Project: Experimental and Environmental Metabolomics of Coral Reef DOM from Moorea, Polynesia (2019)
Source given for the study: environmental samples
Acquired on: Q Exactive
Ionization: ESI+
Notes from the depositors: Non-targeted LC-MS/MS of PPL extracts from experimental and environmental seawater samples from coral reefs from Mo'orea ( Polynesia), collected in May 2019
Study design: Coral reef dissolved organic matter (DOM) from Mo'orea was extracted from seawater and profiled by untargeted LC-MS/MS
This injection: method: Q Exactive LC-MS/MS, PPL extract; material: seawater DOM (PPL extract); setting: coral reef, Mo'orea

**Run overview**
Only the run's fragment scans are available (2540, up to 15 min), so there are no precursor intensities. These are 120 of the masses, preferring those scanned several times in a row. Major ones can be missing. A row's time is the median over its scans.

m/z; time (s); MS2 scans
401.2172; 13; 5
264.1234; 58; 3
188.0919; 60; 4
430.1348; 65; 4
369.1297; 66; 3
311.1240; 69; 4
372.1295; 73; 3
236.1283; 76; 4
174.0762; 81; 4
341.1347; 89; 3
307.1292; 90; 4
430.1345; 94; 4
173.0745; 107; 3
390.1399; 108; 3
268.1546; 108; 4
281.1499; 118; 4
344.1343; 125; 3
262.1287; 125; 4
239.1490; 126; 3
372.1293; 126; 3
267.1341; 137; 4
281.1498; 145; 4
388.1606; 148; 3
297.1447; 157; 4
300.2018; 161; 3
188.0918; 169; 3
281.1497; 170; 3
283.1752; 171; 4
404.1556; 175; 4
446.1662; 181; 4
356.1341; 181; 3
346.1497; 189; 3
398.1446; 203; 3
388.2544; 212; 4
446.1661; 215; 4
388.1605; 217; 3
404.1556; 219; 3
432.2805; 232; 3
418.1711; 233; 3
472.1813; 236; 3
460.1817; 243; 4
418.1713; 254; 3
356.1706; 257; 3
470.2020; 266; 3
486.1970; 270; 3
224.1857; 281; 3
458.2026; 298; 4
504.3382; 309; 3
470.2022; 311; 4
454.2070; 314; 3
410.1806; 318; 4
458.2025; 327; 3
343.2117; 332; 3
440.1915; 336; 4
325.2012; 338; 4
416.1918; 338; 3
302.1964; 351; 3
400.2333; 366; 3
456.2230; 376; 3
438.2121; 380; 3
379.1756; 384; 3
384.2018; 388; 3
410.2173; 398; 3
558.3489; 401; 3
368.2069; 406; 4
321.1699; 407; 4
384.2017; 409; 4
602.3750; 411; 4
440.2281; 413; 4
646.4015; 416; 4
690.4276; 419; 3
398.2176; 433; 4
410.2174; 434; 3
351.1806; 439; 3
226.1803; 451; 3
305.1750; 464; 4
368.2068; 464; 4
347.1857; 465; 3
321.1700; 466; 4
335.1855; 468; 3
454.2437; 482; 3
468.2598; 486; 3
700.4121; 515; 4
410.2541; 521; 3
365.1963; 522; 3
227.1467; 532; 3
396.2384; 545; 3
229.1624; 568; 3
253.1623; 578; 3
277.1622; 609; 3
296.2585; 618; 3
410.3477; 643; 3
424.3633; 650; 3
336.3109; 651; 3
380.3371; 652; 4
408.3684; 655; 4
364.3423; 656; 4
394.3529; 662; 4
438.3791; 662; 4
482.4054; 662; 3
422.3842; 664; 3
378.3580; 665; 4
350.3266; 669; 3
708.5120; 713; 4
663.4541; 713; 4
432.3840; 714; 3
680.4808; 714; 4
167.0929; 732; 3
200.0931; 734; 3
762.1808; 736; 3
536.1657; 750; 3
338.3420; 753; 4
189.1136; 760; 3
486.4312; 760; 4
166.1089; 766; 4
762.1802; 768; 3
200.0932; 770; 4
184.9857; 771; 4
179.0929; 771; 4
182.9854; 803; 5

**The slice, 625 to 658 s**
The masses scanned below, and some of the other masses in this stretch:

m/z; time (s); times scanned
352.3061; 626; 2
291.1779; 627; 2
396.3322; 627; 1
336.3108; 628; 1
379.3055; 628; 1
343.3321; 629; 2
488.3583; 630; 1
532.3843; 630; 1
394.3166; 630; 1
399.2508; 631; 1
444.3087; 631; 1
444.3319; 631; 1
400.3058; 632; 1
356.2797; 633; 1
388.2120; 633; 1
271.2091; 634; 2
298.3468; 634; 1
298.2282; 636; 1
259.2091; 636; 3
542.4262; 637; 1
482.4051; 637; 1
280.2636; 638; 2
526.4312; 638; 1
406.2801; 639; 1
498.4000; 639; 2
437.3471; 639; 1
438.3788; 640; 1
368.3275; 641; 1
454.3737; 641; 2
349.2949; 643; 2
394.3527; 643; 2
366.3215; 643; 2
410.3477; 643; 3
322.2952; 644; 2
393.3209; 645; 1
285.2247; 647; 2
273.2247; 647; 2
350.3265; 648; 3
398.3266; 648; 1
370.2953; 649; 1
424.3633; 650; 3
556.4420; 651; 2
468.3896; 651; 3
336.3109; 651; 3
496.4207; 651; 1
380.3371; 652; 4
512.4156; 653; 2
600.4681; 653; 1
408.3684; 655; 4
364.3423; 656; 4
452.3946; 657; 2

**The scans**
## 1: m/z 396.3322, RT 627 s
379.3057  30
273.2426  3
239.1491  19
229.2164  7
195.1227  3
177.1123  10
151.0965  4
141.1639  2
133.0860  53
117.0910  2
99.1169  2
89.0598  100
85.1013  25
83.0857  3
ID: [M+NH4]+ of C20H42O6; a weak lead is 2-[2-[2-[2-(2-decoxyethoxy)ethoxy]ethoxy]ethoxy]ethanol, CCCCCCCCCCOCCOCCOCCOCCOCCO or something close to it. (p = 0.51). Likely class: Organooxygen compounds.
Peak assignments: m/z 85.1013 C6H13+ | m/z 89.0598 C4H9O2+ | m/z 133.0860 C6H13O3+ | m/z 177.1123 C8H17O4+ | m/z 239.1491 C10H23O6+ (loss of C10H23N) | m/z 379.3057 C20H43O6+ (loss of NH3)

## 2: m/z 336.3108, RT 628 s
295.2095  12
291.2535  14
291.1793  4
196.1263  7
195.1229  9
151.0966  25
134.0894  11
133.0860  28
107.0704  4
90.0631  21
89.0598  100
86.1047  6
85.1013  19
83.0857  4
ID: [M+NH4]+ of C18H38O4; probably Triethylene Glycol Monododecyl Ether, CCCCCCCCCCCCOCCOCCOCCO or a near isomer. (p = 0.78).
Chance of each structure for C18H38O4 [M+NH4]+: 0.31 Triethylene Glycol Monododecyl Ether, CCCCCCCCCCCCOCCOCCOCCO | 0.69 not listed
Peak assignments: m/z 83.0857 C6H11+ | m/z 85.1013 C6H13+ | m/z 151.0966 C6H15O4+ (loss of C12H27N) | m/z 291.2535 C16H35O4+ (loss of C2H7N)

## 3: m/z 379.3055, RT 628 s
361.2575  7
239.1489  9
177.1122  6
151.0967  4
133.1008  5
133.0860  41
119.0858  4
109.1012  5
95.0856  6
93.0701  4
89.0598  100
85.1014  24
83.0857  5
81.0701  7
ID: Appears at about the same time as scan 1, and together they fit one molecule, C20H42O6, as [M+NH4]+ there and [M+H]+ here. [M+H]+ of C20H42O6; a weak lead is 2-[2-[2-[2-(2-decoxyethoxy)ethoxy]ethoxy]ethoxy]ethanol, CCCCCCCCCCOCCOCCOCCOCCOCCO or something close to it. (p = 0.62). Likely class: Organooxygen compounds.
Peak assignments: m/z 81.0701 C6H9+ | m/z 83.0857 C6H11+ | m/z 85.1014 C6H13+ | m/z 89.0598 C4H9O2+ | m/z 93.0701 C7H9+ | m/z 95.0856 C7H11+ | m/z 109.1012 C8H13+ | m/z 119.0858 C9H11+ | m/z 133.0860 C6H13O3+ | m/z 133.1008 C10H13+ | m/z 151.0967 C6H15O4+ | m/z 177.1122 C8H17O4+ | m/z 239.1489 C10H23O6+ (loss of C10H20)

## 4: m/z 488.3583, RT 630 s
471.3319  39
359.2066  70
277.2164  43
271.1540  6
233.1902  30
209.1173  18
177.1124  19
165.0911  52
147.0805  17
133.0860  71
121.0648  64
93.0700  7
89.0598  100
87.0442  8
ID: Likely CC(C)(C)CC(C)(C)c1ccc(OCCOCCOCCOCCOCCOCCO)cc1 (C26H46O7, [M+NH4]+). (p = 0.78). Likely class: Benzene and substituted derivatives.
Chance of each structure for C26H46O7 [M+NH4]+: 0.78 CC(C)(C)CC(C)(C)c1ccc(OCCOCCOCCOCCOCCOCCO)cc1 | 0.22 not listed
Peak assignments: m/z 87.0442 C4H7O2+ | m/z 93.0700 C7H9+ | m/z 121.0648 C8H9O+ | m/z 147.0805 C10H11O+ | m/z 165.0911 C10H13O2+ | m/z 209.1173 C12H17O3+ | m/z 233.1902 C16H25O+ (*CCOc1ccc(C(C)(C)CC(C)(C)C)cc1) | m/z 271.1540 C14H23O5+ | m/z 359.2066 C18H31O7+ (*c1ccc(OCCOCCOCCOCCOCCOCCO)cc1) | m/z 471.3319 C26H47O7+ (loss of NH3)

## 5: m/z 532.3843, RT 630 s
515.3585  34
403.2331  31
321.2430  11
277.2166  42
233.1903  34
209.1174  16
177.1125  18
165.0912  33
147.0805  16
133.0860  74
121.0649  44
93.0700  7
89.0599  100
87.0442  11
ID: Likely CC(C)(C)CC(C)(C)c1ccc(OCCOCCOCCOCCOCCOCCOCCO)cc1 (C28H50O8, [M+NH4]+). (p = 0.75). Likely class: Benzene and substituted derivatives.
Chance of each structure for C28H50O8 [M+NH4]+: 0.75 CC(C)(C)CC(C)(C)c1ccc(OCCOCCOCCOCCOCCOCCOCCO)cc1 | 0.25 not listed
Peak assignments: m/z 87.0442 C4H7O2+ | m/z 93.0700 C7H9+ | m/z 121.0649 C8H9O+ | m/z 147.0805 C10H11O+ | m/z 165.0912 C10H13O2+ | m/z 209.1174 C12H17O3+ | m/z 233.1903 C16H25O+ (*CCOc1ccc(C(C)(C)CC(C)(C)C)cc1) | m/z 277.2166 C18H29O2+ (*CCOCCOc1ccc(C(C)(C)CC(C)(C)C)cc1) | m/z 403.2331 C20H35O8+ (*c1ccc(OCCOCCOCCOCCOCCOCCOCCO)cc1) | m/z 515.3585 C28H51O8+ (loss of NH3)

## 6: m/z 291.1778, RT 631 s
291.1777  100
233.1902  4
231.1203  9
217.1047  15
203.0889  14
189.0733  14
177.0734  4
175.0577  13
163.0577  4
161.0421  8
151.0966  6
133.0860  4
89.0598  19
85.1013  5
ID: Best ion formula, uncertain: C18H27OS+. (p = 0.90).
Peak assignments: m/z 85.1013 C6H13+ | m/z 161.0421 C10H9S+ (loss of C8H18O) | m/z 163.0577 C10H11S+ (loss of C8H16O) | m/z 175.0577 C11H11S+ (loss of C7H16O) | m/z 177.0734 C11H13S+ (loss of C7H14O) | m/z 189.0733 C12H13S+ (loss of C6H14O) | m/z 203.0889 C13H15S+ (loss of C5H12O) | m/z 217.1047 C14H17S+ (loss of C4H10O) | m/z 231.1203 C15H19S+ (loss of C3H8O) | m/z 233.1902 C16H25O+ (loss of C2H2S) | m/z 291.1777 C18H27OS+ (precursor)

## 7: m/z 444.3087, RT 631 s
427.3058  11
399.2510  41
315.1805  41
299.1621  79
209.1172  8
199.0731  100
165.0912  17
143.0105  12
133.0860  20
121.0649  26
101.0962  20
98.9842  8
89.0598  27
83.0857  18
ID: Best ion formula, uncertain: C20H47NO7P+. A better scan would help confirm this. (p = 0.83).
Peak assignments: m/z 83.0857 C6H11+ | m/z 89.0598 C4H9O2+ | m/z 98.9842 H4O4P+ | m/z 101.0962 C6H13O+ | m/z 121.0649 C8H9O+ | m/z 133.0860 C6H13O3+ | m/z 143.0105 C2H8O5P+ | m/z 165.0912 C10H13O2+ | m/z 199.0731 C6H16O5P+ | m/z 209.1172 C12H17O3+ | m/z 299.1621 C12H28O6P+ (loss of C8H19NO) | m/z 399.2510 C18H40O7P+ (loss of C2H7N)

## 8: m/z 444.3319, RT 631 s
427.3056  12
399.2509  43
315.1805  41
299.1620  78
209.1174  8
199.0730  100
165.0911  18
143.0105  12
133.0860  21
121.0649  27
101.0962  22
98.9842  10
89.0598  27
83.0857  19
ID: The ion is C24H46NO6+. Much of the strong signal is not assigned to this ion.

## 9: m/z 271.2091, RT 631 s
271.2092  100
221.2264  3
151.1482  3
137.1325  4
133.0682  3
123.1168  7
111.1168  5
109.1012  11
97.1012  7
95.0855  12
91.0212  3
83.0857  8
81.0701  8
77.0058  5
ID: C16H31OS+; most likely C16H30OS as [M+H]+. No structure assigned. (p = 0.88).
Peak assignments: m/z 77.0058 C2H5OS+ (loss of C14H26) | m/z 81.0701 C6H9+ (loss of C10H22OS) | m/z 83.0857 C6H11+ (loss of C10H20OS) | m/z 91.0212 C3H7OS+ (loss of C13H24) | m/z 95.0855 C7H11+ (loss of C9H20OS) | m/z 97.1012 C7H13+ (loss of C9H18OS) | m/z 109.1012 C8H13+ (loss of C8H18OS) | m/z 111.1168 C8H15+ (loss of C8H16OS) | m/z 123.1168 C9H15+ (loss of C7H16OS) | m/z 133.0682 C6H13OS+ (loss of C10H18) | m/z 137.1325 C10H17+ (loss of C6H14OS) | m/z 151.1482 C11H19+ (loss of C5H12OS) | m/z 221.2264 C16H29+ (loss of H2OS) | m/z 271.2092 C16H31OS+ (precursor)

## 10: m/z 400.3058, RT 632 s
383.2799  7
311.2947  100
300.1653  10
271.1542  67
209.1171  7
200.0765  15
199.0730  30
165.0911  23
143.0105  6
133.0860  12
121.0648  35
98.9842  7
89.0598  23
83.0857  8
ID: [M+NH4]+ of C22H38O5; a weak lead is Triton X-45(n=4), CC(C)(C)CC(C)(C)c1ccc(OCCOCCOCCOCCO)cc1 or something close to it. (p = 0.51).
Chance of each structure for C22H38O5 [M+NH4]+: 0.35 Triton X-45(n=4), CC(C)(C)CC(C)(C)c1ccc(OCCOCCOCCOCCO)cc1 | 0.65 not listed
Peak assignments: m/z 83.0857 C6H11+ | m/z 121.0648 C8H9O+ | m/z 165.0911 C10H13O2+ | m/z 209.1171 C12H17O3+ | m/z 271.1542 C14H23O5+ (loss of C8H19N) | m/z 311.2947 C20H39O2+ (loss of C2H3NO3) | m/z 383.2799 C22H39O5+ (loss of NH3)

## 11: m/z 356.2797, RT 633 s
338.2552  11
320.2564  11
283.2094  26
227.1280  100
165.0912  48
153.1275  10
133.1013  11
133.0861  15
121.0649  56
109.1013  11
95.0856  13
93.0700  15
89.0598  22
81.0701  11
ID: C20H38NO4+; most likely C20H34O4 as [M+NH4]+. No structure assigned. (p = 0.83).
Peak assignments: m/z 81.0701 C6H9+ | m/z 93.0700 C7H9+ | m/z 95.0856 C7H11+ | m/z 109.1013 C8H13+ | m/z 121.0649 C8H9O+ | m/z 133.1013 C10H13+ | m/z 153.1275 C10H17O+ | m/z 165.0912 C10H13O2+ | m/z 227.1280 C12H19O4+ (loss of C8H19N)

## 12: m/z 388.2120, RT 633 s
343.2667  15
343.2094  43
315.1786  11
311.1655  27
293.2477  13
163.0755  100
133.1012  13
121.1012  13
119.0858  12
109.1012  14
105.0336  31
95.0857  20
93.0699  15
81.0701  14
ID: C22H30NO5+; most likely C22H26O5 as [M+NH4]+. No structure assigned. (p = 0.84).
Peak assignments: m/z 81.0701 C6H9+ | m/z 93.0699 C7H9+ | m/z 95.0857 C7H11+ | m/z 105.0336 C7H5O+ | m/z 109.1012 C8H13+ | m/z 119.0858 C9H11+ | m/z 121.1012 C9H13+ | m/z 133.1012 C10H13+ | m/z 163.0755 C10H11O2+

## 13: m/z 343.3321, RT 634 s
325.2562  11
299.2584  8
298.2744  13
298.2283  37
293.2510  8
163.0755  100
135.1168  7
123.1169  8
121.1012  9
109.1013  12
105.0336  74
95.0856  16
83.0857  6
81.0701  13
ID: Best ion formula, uncertain: C20H43N2O2+. This spectrum alone may not be enough to confirm it.

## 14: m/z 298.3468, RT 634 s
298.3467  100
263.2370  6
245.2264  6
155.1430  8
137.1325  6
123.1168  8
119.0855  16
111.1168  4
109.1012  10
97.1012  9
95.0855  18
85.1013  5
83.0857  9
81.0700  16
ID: Best ion formula, uncertain: C20H44N+.

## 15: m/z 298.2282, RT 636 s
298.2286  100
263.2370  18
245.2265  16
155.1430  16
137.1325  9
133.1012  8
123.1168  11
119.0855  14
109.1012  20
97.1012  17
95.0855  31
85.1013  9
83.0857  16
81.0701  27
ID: By mass alone: 137.1325 C10H17+, 133.1012 C10H13+, 123.1168 C9H15+, 119.0855 C9H11+, 109.1012 C8H13+, 97.1012 C7H13+, 95.0855 C7H11+, 85.1013 C6H13+, 83.0857 C6H11+, 81.0701 C6H9+. Formula candidates: C19H28N3+ 0.31. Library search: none.

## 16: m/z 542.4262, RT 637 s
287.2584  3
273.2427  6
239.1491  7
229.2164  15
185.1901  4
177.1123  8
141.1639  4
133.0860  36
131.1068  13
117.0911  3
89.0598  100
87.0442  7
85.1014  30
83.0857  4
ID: [M+NH4]+ of C27H56O9; a weak lead is CCCCCCCCCCCOCCOCCOCCOCCOCCOCCOCCOCCO or something close to it. (p = 0.50). Likely class: Organooxygen compounds.
Peak assignments: m/z 83.0857 C6H11+ | m/z 85.1014 C6H13+ | m/z 87.0442 C4H7O2+ | m/z 89.0598 C4H9O2+ | m/z 131.1068 C7H15O2+ | m/z 133.0860 C6H13O3+ | m/z 177.1123 C8H17O4+ | m/z 229.2164 C14H29O2+ | m/z 239.1491 C10H23O6+ | m/z 273.2427 C16H33O3+

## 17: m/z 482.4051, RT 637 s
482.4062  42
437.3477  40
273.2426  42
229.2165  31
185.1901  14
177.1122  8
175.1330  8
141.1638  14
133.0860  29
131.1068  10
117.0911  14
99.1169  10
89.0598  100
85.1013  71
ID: [M+NH4]+ of C25H52O7; a weak lead is CCCCCCCCCCCCCOCCOCCOCCOCCOCCOCCO or something close to it. (p = 0.50).
Peak assignments: m/z 85.1013 C6H13+ | m/z 99.1169 C7H15+ | m/z 117.0911 C6H13O2+ | m/z 131.1068 C7H15O2+ | m/z 141.1638 C10H21+ | m/z 175.1330 C9H19O3+ | m/z 185.1901 C12H25O+ | m/z 229.2165 C14H29O2+ | m/z 437.3477 C23H49O7+ (loss of C2H7N) | m/z 482.4062 C25H56NO7+ (precursor)

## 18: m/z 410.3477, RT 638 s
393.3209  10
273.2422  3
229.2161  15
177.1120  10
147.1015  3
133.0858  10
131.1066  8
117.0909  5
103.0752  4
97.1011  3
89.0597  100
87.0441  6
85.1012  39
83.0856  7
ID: [M+NH4]+ of C21H44O6; a weak lead is 2-[2-[2-[2-(2-undecoxyethoxy)ethoxy]ethoxy]ethoxy]ethanol, CCCCCCCCCCCOCCOCCOCCOCCOCCO or something close to it. (p = 0.51). Likely class: Organooxygen compounds.
Peak assignments: m/z 83.0856 C6H11+ | m/z 85.1012 C6H13+ | m/z 87.0441 C4H7O2+ | m/z 117.0909 C6H13O2+ | m/z 131.1066 C7H15O2+ | m/z 393.3209 C21H45O6+ (loss of NH3)

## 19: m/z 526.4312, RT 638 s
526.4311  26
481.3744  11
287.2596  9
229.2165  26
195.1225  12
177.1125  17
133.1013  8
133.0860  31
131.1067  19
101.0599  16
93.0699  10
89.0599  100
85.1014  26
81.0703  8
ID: Best ion formula, uncertain: C27H60NO8+. (p = 0.57).
Peak assignments: m/z 81.0703 C6H9+ | m/z 85.1014 C6H13+ | m/z 93.0699 C7H9+ | m/z 101.0599 C5H9O2+ | m/z 131.1067 C7H15O2+ | m/z 133.1013 C10H13+ | m/z 195.1225 C8H19O5+ | m/z 229.2165 C14H29O2+ | m/z 481.3744 C25H53O8+ (loss of C2H7N) | m/z 526.4311 C27H60NO8+ (precursor)

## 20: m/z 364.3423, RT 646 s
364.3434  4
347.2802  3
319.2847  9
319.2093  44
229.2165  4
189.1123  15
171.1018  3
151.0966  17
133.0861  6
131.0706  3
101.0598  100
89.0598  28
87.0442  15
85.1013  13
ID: Best ion formula, uncertain: C20H46NO4+. (p = 0.55).
Chance of each structure for C20H42O4 [M+NH4]+: 0.27 2-[2-(2-tetradecoxyethoxy)ethoxy]ethanol, CCCCCCCCCCCCCCOCCOCCOCCO | 0.73 not listed
Peak assignments: m/z 85.1013 C6H13+ | m/z 87.0442 C4H7O2+ | m/z 101.0598 C5H9O2+ | m/z 151.0966 C6H15O4+ | m/z 319.2847 C18H39O4+ (loss of C2H7N) | m/z 364.3434 C20H46NO4+ (precursor)

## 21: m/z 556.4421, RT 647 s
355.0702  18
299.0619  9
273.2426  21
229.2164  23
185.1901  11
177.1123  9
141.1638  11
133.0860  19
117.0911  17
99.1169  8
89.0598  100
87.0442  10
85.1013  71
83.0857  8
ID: [M+NH4]+ of C28H58O9; a weak lead is Octaethylene glycol monododecyl ether, CCCCCCCCCCCCOCCOCCOCCOCCOCCOCCOCCOCCO or something close to it. (p = 0.51). Likely class: Organooxygen compounds.
Peak assignments: m/z 83.0857 C6H11+ | m/z 85.1013 C6H13+ | m/z 87.0442 C4H7O2+ | m/z 89.0598 C4H9O2+ | m/z 99.1169 C7H15+ | m/z 117.0911 C6H13O2+ | m/z 133.0860 C6H13O3+ | m/z 141.1638 C10H21+ | m/z 177.1123 C8H17O4+ | m/z 185.1901 C12H25O+ | m/z 229.2164 C14H29O2+ | m/z 273.2426 C16H33O3+

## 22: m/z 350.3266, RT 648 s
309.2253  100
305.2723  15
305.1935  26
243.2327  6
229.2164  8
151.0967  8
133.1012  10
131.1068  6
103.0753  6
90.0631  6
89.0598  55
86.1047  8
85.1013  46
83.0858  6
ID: Best ion formula, uncertain: C19H44NO4+.

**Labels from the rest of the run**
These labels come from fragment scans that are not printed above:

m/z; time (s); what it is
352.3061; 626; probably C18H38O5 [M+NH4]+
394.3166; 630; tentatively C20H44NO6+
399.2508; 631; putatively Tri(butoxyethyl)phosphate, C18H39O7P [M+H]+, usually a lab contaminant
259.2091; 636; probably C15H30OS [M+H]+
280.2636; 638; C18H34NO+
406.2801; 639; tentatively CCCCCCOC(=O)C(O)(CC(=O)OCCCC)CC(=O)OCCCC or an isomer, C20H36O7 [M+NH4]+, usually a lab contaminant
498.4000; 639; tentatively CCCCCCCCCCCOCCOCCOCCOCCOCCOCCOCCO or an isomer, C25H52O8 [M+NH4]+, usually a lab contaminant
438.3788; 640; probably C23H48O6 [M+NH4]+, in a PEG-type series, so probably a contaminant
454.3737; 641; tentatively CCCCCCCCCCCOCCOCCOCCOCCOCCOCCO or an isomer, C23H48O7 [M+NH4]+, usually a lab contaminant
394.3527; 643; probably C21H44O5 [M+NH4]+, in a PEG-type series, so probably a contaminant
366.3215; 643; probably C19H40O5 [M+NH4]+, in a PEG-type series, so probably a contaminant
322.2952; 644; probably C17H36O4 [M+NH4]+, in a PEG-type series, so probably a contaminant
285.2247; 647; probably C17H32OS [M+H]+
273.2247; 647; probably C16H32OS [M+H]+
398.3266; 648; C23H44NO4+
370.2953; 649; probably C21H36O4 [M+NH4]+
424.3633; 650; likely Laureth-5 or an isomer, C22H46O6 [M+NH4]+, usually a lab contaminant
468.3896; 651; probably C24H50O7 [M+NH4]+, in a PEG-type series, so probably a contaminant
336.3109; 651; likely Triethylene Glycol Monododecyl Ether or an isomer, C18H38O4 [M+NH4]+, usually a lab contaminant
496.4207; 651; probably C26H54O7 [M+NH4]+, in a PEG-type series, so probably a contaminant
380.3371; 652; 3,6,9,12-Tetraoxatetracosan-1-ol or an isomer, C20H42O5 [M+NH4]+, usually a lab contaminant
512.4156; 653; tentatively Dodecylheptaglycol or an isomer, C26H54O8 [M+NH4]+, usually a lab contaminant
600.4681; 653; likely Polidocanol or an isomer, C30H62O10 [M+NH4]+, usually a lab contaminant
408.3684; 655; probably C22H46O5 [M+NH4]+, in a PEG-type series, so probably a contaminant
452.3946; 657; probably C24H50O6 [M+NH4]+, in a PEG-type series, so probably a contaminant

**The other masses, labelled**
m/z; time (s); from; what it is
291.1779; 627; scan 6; tentatively C18H27OS+
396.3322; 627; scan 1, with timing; probably [M+NH4]+ of the molecule that gives 379.3055 (C20H42O6), usually a lab contaminant
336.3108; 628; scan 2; likely Triethylene Glycol Monododecyl Ether or an isomer, C18H38O4 [M+NH4]+, usually a lab contaminant
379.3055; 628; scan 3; tentatively 2-[2-[2-[2-(2-decoxyethoxy)ethoxy]ethoxy]ethoxy]ethanol or an isomer, C20H42O6 [M+H]+, usually a lab contaminant
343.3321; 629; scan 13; tentatively C20H43N2O2+
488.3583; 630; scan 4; likely CC(C)(C)CC(C)(C)c1ccc(OCCOCCOCCOCCOCCOCCO)cc1, C26H46O7 [M+NH4]+, usually a lab contaminant
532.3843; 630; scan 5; likely CC(C)(C)CC(C)(C)c1ccc(OCCOCCOCCOCCOCCOCCOCCO)cc1, C28H50O8 [M+NH4]+, usually a lab contaminant
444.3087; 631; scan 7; tentatively C20H47NO7P+
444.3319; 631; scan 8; probably C24H46NO6+ (the spectrum may be mixed), in a PEG-type series, so probably a contaminant
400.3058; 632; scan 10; tentatively Triton X-45(n=4) or an isomer, C22H38O5 [M+NH4]+, usually a lab contaminant
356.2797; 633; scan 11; probably C20H34O4 [M+NH4]+, in a PEG-type series, so probably a contaminant
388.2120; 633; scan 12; probably C22H26O5 [M+NH4]+
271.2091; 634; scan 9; probably C16H30OS [M+H]+
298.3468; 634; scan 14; tentatively C20H44N+
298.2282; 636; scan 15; not assigned
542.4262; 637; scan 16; tentatively CCCCCCCCCCCOCCOCCOCCOCCOCCOCCOCCOCCO or an isomer, C27H56O9 [M+NH4]+, usually a lab contaminant
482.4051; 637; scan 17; tentatively CCCCCCCCCCCCCOCCOCCOCCOCCOCCOCCO or an isomer, C25H52O7 [M+NH4]+, usually a lab contaminant
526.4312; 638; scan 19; tentatively C27H60NO8+, in a PEG-type series, so probably a contaminant
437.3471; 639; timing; probably [M+H]+ of the molecule that gives 454.3737 (tentatively CCCCCCCCCCCOCCOCCOCCOCCOCCOCCO or an isomer), usually a lab contaminant
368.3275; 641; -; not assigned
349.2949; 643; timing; probably [M+H]+ of the molecule that gives 366.3215 (C19H40O5), in a PEG-type series, so probably a contaminant
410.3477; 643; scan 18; tentatively 2-[2-[2-[2-(2-undecoxyethoxy)ethoxy]ethoxy]ethoxy]ethanol or an isomer, C21H44O6 [M+NH4]+, usually a lab contaminant
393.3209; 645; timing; probably [M+H]+ of the molecule that gives 410.3477 (C21H44O6), usually a lab contaminant
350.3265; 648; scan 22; tentatively C19H44NO4+, in a PEG-type series, so probably a contaminant
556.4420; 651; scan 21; tentatively Octaethylene glycol monododecyl ether or an isomer, C28H58O9 [M+NH4]+, usually a lab contaminant
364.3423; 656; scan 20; tentatively C20H46NO4+, in a PEG-type series, so probably a contaminant

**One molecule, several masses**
- At 628 s, 2 masses probably come from one molecule, tentatively 2-[2-[2-[2-(2-decoxyethoxy)ethoxy]ethoxy]ethoxy]ethanol or an isomer (C20H42O6), usually a lab contaminant: 379.3055 [M+H]+ and 396.3322 [M+NH4]+.
- At 641 s, 2 masses probably come from one molecule, tentatively CCCCCCCCCCCOCCOCCOCCOCCOCCOCCO or an isomer (C23H48O7), usually a lab contaminant: 454.3737 [M+NH4]+ and 437.3471 [M+H]+.
- At 643 s, 2 masses probably come from one molecule, C19H40O5, in a PEG-type series, so probably a contaminant: 366.3215 [M+NH4]+ and 349.2949 [M+H]+.
- At 643 s, 2 masses probably come from one molecule, tentatively 2-[2-[2-[2-(2-undecoxyethoxy)ethoxy]ethoxy]ethoxy]ethanol or an isomer (C21H44O6), usually a lab contaminant: 410.3477 [M+NH4]+ and 393.3209 [M+H]+.